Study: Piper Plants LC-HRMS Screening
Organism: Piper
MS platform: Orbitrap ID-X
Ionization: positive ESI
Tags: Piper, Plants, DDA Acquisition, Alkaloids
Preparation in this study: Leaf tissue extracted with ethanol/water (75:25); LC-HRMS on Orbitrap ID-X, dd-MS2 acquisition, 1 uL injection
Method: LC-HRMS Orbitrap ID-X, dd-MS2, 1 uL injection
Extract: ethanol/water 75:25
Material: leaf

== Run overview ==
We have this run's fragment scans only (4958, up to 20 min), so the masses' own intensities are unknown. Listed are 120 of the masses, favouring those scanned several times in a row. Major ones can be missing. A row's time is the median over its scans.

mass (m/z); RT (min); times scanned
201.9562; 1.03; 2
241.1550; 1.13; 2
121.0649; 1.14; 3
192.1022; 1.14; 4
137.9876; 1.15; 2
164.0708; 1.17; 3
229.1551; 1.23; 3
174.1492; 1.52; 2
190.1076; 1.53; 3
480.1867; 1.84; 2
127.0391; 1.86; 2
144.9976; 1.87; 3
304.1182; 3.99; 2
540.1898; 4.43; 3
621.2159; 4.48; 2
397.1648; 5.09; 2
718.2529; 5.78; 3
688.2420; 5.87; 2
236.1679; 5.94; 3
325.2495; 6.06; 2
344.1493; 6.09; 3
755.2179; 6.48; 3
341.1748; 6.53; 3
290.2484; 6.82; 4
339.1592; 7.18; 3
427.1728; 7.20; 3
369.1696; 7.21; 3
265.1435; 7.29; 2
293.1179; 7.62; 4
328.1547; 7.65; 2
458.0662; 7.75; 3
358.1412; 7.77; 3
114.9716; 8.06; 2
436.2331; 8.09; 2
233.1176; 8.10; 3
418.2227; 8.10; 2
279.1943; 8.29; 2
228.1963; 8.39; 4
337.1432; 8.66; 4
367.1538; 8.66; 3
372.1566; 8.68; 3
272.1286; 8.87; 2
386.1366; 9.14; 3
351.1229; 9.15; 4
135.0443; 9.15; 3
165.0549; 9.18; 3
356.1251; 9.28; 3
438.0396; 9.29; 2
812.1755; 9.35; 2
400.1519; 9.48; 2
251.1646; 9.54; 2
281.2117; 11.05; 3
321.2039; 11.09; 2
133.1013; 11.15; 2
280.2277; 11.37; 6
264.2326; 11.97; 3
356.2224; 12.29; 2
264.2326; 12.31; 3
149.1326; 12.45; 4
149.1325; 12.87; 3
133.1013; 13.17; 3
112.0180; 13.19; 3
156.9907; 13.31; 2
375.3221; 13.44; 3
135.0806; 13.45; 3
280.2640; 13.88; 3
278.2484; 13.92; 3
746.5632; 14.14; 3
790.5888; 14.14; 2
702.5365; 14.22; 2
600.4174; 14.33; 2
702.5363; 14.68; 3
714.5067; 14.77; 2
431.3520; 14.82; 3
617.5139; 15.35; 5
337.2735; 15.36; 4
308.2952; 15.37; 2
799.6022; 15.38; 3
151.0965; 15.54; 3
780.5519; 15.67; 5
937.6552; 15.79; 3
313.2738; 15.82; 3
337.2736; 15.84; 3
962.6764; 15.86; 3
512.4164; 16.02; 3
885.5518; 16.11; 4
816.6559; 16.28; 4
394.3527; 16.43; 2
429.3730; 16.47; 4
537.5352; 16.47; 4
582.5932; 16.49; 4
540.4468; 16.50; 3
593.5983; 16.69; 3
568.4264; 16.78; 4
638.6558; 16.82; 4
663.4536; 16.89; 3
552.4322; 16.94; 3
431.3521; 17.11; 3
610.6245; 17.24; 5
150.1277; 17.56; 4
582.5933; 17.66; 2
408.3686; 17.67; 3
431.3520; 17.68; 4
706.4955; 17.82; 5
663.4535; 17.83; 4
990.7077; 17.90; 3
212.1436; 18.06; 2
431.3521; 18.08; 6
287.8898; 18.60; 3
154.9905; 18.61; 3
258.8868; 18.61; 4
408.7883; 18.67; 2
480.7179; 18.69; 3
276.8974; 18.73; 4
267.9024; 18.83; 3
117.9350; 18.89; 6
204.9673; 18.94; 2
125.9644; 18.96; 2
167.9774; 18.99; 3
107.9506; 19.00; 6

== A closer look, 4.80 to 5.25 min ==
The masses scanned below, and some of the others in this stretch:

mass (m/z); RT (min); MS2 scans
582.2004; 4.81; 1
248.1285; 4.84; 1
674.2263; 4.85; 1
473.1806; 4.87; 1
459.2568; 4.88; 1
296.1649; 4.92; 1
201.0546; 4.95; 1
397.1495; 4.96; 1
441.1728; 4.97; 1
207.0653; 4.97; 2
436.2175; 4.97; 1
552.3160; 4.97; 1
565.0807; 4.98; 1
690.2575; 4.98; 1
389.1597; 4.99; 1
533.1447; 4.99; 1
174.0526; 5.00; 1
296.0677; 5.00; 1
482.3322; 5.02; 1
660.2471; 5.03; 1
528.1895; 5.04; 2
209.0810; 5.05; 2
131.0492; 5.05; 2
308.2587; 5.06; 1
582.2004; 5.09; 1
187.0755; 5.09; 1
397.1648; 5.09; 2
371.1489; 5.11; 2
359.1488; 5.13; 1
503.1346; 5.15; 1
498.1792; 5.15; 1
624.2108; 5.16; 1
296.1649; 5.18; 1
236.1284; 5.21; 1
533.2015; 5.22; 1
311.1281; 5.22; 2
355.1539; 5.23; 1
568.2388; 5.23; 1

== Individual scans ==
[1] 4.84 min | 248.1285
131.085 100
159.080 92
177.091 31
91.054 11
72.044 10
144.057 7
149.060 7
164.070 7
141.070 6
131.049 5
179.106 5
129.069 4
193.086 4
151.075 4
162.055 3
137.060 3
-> Ion formula C14H18NO3+; adduct and structure open. Likely class: Tetrahydroisoquinolines.
Peak formulas, by exact mass: m/z 72.044 C3H6NO+; m/z 91.054 C7H7+; m/z 131.049 C9H7O+; m/z 131.085 C10H11+; m/z 141.070 C11H9+; m/z 149.060 C9H9O2+; m/z 159.080 C11H11O+; m/z 164.070 C9H10NO2+; m/z 177.091 C11H13O2+; m/z 179.106 C11H15O2+

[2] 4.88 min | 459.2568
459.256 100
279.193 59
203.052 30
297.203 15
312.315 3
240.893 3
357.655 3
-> Likely formula C21H40O9 ([M+Na]+, ion C21H40NaO9+). Likely class: Fatty Acyls.
Peak formulas, by exact mass: m/z 203.052 C6H12NaO6+; m/z 279.193 C15H28NaO3+; m/z 297.203 C15H30NaO4+; m/z 459.256 C21H40NaO9+ precursor

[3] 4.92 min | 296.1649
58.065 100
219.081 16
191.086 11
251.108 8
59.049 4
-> Likely formula C19H22NO2 ([M]+, ion C19H22NO2+). Likely class: Aporphines.
Candidates for C19H22NO2 [M]+, with the chance of each: COc1ccc2c(c1O)-c1cccc3c1C(C2)[N+](C)(C)CC3 14%; COc1cc2c3c(c1O)-c1ccccc1CC3[N+](C)(C)CC2 (in silico) 12%; Annonamine, COc1c(O)cc2c3c1-c1ccccc1CC3[N+](C)(C)CC2 8%; other 66%
Peak formulas, by exact mass: m/z 58.065 C3H8N+; m/z 59.049 C3H7O+; m/z 191.086 C15H11+; m/z 219.081 C16H11O+

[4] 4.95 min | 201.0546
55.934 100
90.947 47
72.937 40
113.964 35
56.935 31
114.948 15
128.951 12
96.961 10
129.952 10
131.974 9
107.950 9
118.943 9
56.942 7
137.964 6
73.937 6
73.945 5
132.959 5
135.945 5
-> Reads as inorganic or metal-containing ion.

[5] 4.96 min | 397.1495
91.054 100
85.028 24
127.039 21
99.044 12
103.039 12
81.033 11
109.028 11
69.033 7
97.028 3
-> Ion formula C19H25O9+; adduct and structure open.
Peak formulas, by exact mass: m/z 69.033 C4H5O+; m/z 81.033 C5H5O+; m/z 85.028 C4H5O2+; m/z 91.054 C7H7+; m/z 99.044 C5H7O2+; m/z 103.039 C4H7O3+; m/z 109.028 C6H5O2+; m/z 127.039 C6H7O3+

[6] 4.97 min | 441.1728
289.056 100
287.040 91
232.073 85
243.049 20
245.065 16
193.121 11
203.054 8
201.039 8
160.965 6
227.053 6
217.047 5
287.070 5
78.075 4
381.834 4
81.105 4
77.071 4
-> Likely formula C19H30O10 ([M+Na]+, ion C19H30NaO10+). A better scan would help confirm this.
Peak formulas, by exact mass: m/z 201.039 C8H9O6+; m/z 217.047 C10H10NaO4+; m/z 227.053 C8H12NaO6+; m/z 232.073 C13H12O4+•; m/z 243.049 C10H11O7+; m/z 245.065 C10H13O7+; m/z 287.040 C11H11O9+; m/z 289.056 C11H13O9+

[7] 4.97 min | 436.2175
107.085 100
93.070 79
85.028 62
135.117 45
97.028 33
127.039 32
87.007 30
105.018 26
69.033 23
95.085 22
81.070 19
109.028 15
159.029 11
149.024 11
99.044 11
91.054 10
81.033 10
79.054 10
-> Comes out with scan 6, and the two masses fit one molecule, C19H30O10, as [M+Na]+ there and [M+NH4]+ here. That would make the ion C19H34NO10+.
Candidates for C19H30O10 [M+NH4]+, with the chance of each: CC(C)C1=CC(OC2OC(COC(=O)CC(=O)O)C(O)C(O)C2O)C(C)(O)CC1 11%; CC(C)C1=C(OC2OC(COC(=O)CC(=O)O)C(O)C(O)C2O)CC(C)(O)CC1 4%; other 85%
Peak formulas, by exact mass: m/z 69.033 C4H5O+; m/z 79.054 C6H7+; m/z 81.033 C5H5O+; m/z 81.070 C6H9+; m/z 85.028 C4H5O2+; m/z 87.007 C3H3O3+; m/z 91.054 C7H7+; m/z 93.070 C7H9+; m/z 95.085 C7H11+; m/z 97.028 C5H5O2+; m/z 99.044 C5H7O2+; m/z 105.018 C3H5O4+; m/z 107.085 C8H11+; m/z 109.028 C6H5O2+; m/z 127.039 C6H7O3+; m/z 135.117 C10H15+; m/z 149.024 C8H5O3+; m/z 159.029 C6H7O5+

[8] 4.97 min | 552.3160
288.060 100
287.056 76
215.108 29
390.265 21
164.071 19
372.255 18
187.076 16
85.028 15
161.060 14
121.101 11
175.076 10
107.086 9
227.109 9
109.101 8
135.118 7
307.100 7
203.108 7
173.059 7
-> By mass alone: 121.101 C9H13+, 109.101 C8H13+, 107.086 C8H11+, 85.028 C4H5O2+. Formula: undetermined. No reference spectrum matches.

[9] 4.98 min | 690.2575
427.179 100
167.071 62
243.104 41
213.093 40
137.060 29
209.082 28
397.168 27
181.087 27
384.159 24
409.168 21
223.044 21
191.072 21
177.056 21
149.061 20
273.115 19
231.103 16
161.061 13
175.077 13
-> Formula: undetermined. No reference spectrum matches.

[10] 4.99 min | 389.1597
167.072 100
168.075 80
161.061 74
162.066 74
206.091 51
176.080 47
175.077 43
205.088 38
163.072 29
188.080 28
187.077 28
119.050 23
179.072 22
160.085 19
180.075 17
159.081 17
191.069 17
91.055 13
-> Tentative composition C21H25O7+. This ion alone may not settle the call.

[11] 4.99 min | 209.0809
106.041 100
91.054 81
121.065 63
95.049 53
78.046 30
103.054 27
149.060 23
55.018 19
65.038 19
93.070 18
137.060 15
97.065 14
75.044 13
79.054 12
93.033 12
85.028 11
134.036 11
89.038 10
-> Ion formula C11H13O4+; adduct and structure open.
Peak formulas, by exact mass: m/z 55.018 C3H3O+; m/z 65.038 C5H5+; m/z 75.044 C3H7O2+; m/z 78.046 C6H6+•; m/z 79.054 C6H7+; m/z 85.028 C4H5O2+; m/z 89.038 C7H5+; m/z 91.054 C7H7+; m/z 93.033 C6H5O+; m/z 93.070 C7H9+; m/z 95.049 C6H7O+; m/z 97.065 C6H9O+; m/z 103.054 C8H7+; m/z 106.041 C7H6O+•; m/z 121.065 C8H9O+; m/z 134.036 C8H6O2+•; m/z 137.060 C8H9O2+; m/z 149.060 C9H9O2+

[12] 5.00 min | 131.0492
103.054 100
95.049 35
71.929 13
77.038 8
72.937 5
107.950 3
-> Ion formula C9H7O+; adduct and structure open.
Peak formulas, by exact mass: m/z 77.038 C6H5+; m/z 103.054 C8H7+

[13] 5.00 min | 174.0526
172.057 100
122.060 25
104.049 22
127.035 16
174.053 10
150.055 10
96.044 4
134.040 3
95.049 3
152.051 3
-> By mass alone: 122.060 C7H8NO+, 104.049 C7H6N+. Formula: undetermined. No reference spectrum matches.

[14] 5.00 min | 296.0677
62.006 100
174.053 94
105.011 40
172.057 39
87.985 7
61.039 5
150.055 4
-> Tentative composition C10H13F3N3O2S+.
Peak formulas, by exact mass: m/z 62.006 CH4NS+; m/z 87.985 C2H2NOS+; m/z 105.011 C2H5N2OS+; m/z 174.053 C8H7F3N+

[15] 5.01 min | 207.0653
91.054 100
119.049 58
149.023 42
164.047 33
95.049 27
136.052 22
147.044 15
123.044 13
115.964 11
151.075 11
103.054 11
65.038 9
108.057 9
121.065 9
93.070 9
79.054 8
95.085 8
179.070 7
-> Ion formula C11H11O4+; adduct and structure open.
Peak formulas, by exact mass: m/z 65.038 C5H5+; m/z 79.054 C6H7+; m/z 91.054 C7H7+; m/z 93.070 C7H9+; m/z 95.049 C6H7O+; m/z 103.054 C8H7+; m/z 119.049 C8H7O+; m/z 121.065 C8H9O+; m/z 123.044 C7H7O2+; m/z 136.052 C8H8O2+•; m/z 147.044 C9H7O2+; m/z 149.023 C8H5O3+; m/z 151.075 C9H11O2+; m/z 164.047 C9H8O3+•; m/z 179.070 C10H11O3+

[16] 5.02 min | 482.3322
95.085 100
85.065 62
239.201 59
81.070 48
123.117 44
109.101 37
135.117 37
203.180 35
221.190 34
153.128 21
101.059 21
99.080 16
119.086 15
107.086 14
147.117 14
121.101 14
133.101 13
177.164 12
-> Tentative formulas, best first: C23H48NO9+, score 0.68. Top candidate: [M+NH4]+ of C23H44O9. Under C23H48NO9+: assigned product ions: 239.201 C15H27O2+, 221.190 C15H25O+, 203.180 C15H23+, 177.164 C13H21+, 153.128 C10H17O+, 147.117 C11H15+, 135.117 C10H15+, 133.101 C10H13+, 123.117 C9H15+, 121.101 C9H13+, 119.086 C9H11+, 109.101 C8H13+, 107.086 C8H11+, 101.059 C5H9O2+, 99.080 C6H11O+, 95.085 C7H11+, 85.065 C5H9O+, 81.070 C6H9+. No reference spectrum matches.

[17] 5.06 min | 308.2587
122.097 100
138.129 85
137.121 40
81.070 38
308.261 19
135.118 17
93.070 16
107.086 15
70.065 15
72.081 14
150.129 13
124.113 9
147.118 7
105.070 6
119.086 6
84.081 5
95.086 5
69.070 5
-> Ion formula C19H34NO2+; adduct and structure open.
Peak formulas, by exact mass: m/z 69.070 C5H9+; m/z 70.065 C4H8N+; m/z 72.081 C4H10N+; m/z 81.070 C6H9+; m/z 84.081 C5H10N+; m/z 93.070 C7H9+; m/z 95.086 C7H11+; m/z 105.070 C8H9+; m/z 107.086 C8H11+; m/z 119.086 C9H11+; m/z 122.097 C8H12N+; m/z 124.113 C8H14N+; m/z 135.118 C10H15+; m/z 138.129 C9H16N+; m/z 308.261 C19H34NO2+ precursor

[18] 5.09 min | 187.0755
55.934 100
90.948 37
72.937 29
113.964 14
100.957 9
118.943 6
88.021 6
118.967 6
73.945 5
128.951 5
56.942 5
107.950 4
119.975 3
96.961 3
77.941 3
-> Reads as inorganic or metal-containing ion.

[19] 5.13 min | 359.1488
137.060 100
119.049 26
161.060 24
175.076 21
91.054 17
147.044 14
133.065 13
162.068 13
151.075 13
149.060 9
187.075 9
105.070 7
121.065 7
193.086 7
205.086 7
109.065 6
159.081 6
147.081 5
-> Tentatively COc1cc(C(O)C(CO)Oc2ccc(C=CCO)cc2OC)ccc1O (C20H24O7, [M+H-H2O]+).
Candidates for C20H24O7 [M+H-H2O]+, with the chance of each: COc1cc(C(O)C(CO)Oc2ccc(C=CCO)cc2OC)ccc1O 58%; other 42%
Peak formulas, by exact mass: m/z 91.054 C7H7+; m/z 105.070 C8H9+; m/z 109.065 C7H9O+; m/z 119.049 C8H7O+; m/z 121.065 C8H9O+; m/z 133.065 C9H9O+; m/z 137.060 C8H9O2+; m/z 147.044 C9H7O2+; m/z 147.081 C10H11O+; m/z 149.060 C9H9O2+; m/z 151.075 C9H11O2+; m/z 159.081 C11H11O+; m/z 161.060 C10H9O2+; m/z 162.068 C10H10O2+•; m/z 175.076 C11H11O2+; m/z 187.075 C12H11O2+; m/z 193.086 C11H13O3+; m/z 205.086 C12H13O3+

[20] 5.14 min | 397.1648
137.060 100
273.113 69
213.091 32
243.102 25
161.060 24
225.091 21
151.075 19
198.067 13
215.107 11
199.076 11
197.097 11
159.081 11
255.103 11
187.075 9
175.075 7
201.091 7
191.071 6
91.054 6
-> Ion formula C23H25O6+; adduct and structure open.
Peak formulas, by exact mass: m/z 91.054 C7H7+; m/z 137.060 C8H9O2+; m/z 151.075 C9H11O2+; m/z 159.081 C11H11O+; m/z 161.060 C10H9O2+; m/z 175.075 C11H11O2+; m/z 187.075 C12H11O2+; m/z 191.071 C11H11O3+; m/z 197.097 C14H13O+; m/z 198.067 C13H10O2+•; m/z 201.091 C13H13O2+; m/z 213.091 C14H13O2+; m/z 215.107 C14H15O2+; m/z 225.091 C15H13O2+; m/z 243.102 C15H15O3+; m/z 273.113 C16H17O4+

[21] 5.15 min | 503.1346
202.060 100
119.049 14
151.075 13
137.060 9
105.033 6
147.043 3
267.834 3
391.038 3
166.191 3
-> Formula: undetermined. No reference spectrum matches.

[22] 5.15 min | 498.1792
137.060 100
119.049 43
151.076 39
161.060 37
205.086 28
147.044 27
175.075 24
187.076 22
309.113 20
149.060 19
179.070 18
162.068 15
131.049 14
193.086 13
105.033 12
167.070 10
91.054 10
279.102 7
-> By mass alone: 167.070 C9H11O3+, 151.076 C9H11O2+, 137.060 C8H9O2+, 91.054 C7H7+. Tentative formulas, best first: C30H25N3NaO3+, score 0.09. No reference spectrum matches.

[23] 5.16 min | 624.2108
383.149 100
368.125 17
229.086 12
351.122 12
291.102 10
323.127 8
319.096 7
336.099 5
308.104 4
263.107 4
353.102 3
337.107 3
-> Tentative formulas, best first: C31H35N3O9P+, score 0.17. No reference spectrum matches.

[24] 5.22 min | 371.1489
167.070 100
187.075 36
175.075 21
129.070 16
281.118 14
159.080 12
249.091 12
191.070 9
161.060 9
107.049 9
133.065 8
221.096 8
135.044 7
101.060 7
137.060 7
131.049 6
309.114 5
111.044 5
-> Tentative composition C21H23O6+.
Peak formulas, by exact mass: m/z 101.060 C5H9O2+; m/z 107.049 C7H7O+; m/z 111.044 C6H7O2+; m/z 129.070 C10H9+; m/z 131.049 C9H7O+; m/z 133.065 C9H9O+; m/z 135.044 C8H7O2+; m/z 137.060 C8H9O2+; m/z 159.080 C11H11O+; m/z 161.060 C10H9O2+; m/z 167.070 C9H11O3+; m/z 175.075 C11H11O2+; m/z 187.075 C12H11O2+; m/z 191.070 C11H11O3+; m/z 221.096 C16H13O+; m/z 249.091 C17H13O2+; m/z 281.118 C18H17O3+

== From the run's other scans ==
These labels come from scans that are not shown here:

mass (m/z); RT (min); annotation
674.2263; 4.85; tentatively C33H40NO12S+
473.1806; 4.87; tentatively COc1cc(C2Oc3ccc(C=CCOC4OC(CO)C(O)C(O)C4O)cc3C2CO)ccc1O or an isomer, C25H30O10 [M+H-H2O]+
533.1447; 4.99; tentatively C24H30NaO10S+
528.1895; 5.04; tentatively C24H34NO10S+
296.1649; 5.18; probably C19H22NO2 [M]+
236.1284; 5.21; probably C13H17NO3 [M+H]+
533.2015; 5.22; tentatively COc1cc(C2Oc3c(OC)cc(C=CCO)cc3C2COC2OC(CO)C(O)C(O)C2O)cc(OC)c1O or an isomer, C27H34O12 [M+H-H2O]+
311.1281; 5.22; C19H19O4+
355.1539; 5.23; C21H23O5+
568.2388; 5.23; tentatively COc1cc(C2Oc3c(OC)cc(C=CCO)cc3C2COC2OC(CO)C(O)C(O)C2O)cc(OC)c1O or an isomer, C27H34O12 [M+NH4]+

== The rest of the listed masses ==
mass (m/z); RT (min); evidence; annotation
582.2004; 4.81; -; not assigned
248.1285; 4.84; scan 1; C14H18NO3+
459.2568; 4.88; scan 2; probably C21H40O9 [M+Na]+
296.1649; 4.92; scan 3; probably C19H22NO2 [M]+
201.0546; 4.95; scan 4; probably an inorganic or metal-containing ion
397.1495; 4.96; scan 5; C19H25O9+
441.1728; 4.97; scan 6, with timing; probably [M+Na]+ of the molecule that gives 436.2175 (C19H30O10)
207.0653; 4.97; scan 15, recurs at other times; C11H11O4+ (perhaps background, or a peak's tail)
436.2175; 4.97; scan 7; probably C19H30O10 [M+NH4]+
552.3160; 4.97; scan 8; not assigned
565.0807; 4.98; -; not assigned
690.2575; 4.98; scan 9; not assigned
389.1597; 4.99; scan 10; tentatively C21H25O7+
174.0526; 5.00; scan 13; not assigned
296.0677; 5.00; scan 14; tentatively C10H13F3N3O2S+
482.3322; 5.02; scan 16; not assigned
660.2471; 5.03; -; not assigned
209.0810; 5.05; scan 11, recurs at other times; C11H13O4+ (perhaps background, or a peak's tail)
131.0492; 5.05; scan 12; C9H7O+
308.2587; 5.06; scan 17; C19H34NO2+
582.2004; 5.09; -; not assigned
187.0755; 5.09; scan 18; probably an inorganic or metal-containing ion
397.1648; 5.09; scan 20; C23H25O6+
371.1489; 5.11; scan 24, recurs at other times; tentatively C21H23O6+ (perhaps background, or a peak's tail)
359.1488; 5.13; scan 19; tentatively COc1cc(C(O)C(CO)Oc2ccc(C=CCO)cc2OC)ccc1O, C20H24O7 [M+H-H2O]+
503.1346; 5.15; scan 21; not assigned
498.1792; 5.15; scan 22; not assigned
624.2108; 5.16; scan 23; not assigned

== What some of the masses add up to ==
- At 4.97 min, 2 masses probably come from one molecule, C19H30O10: 436.2175 [M+NH4]+ and 441.1728 [M+Na]+.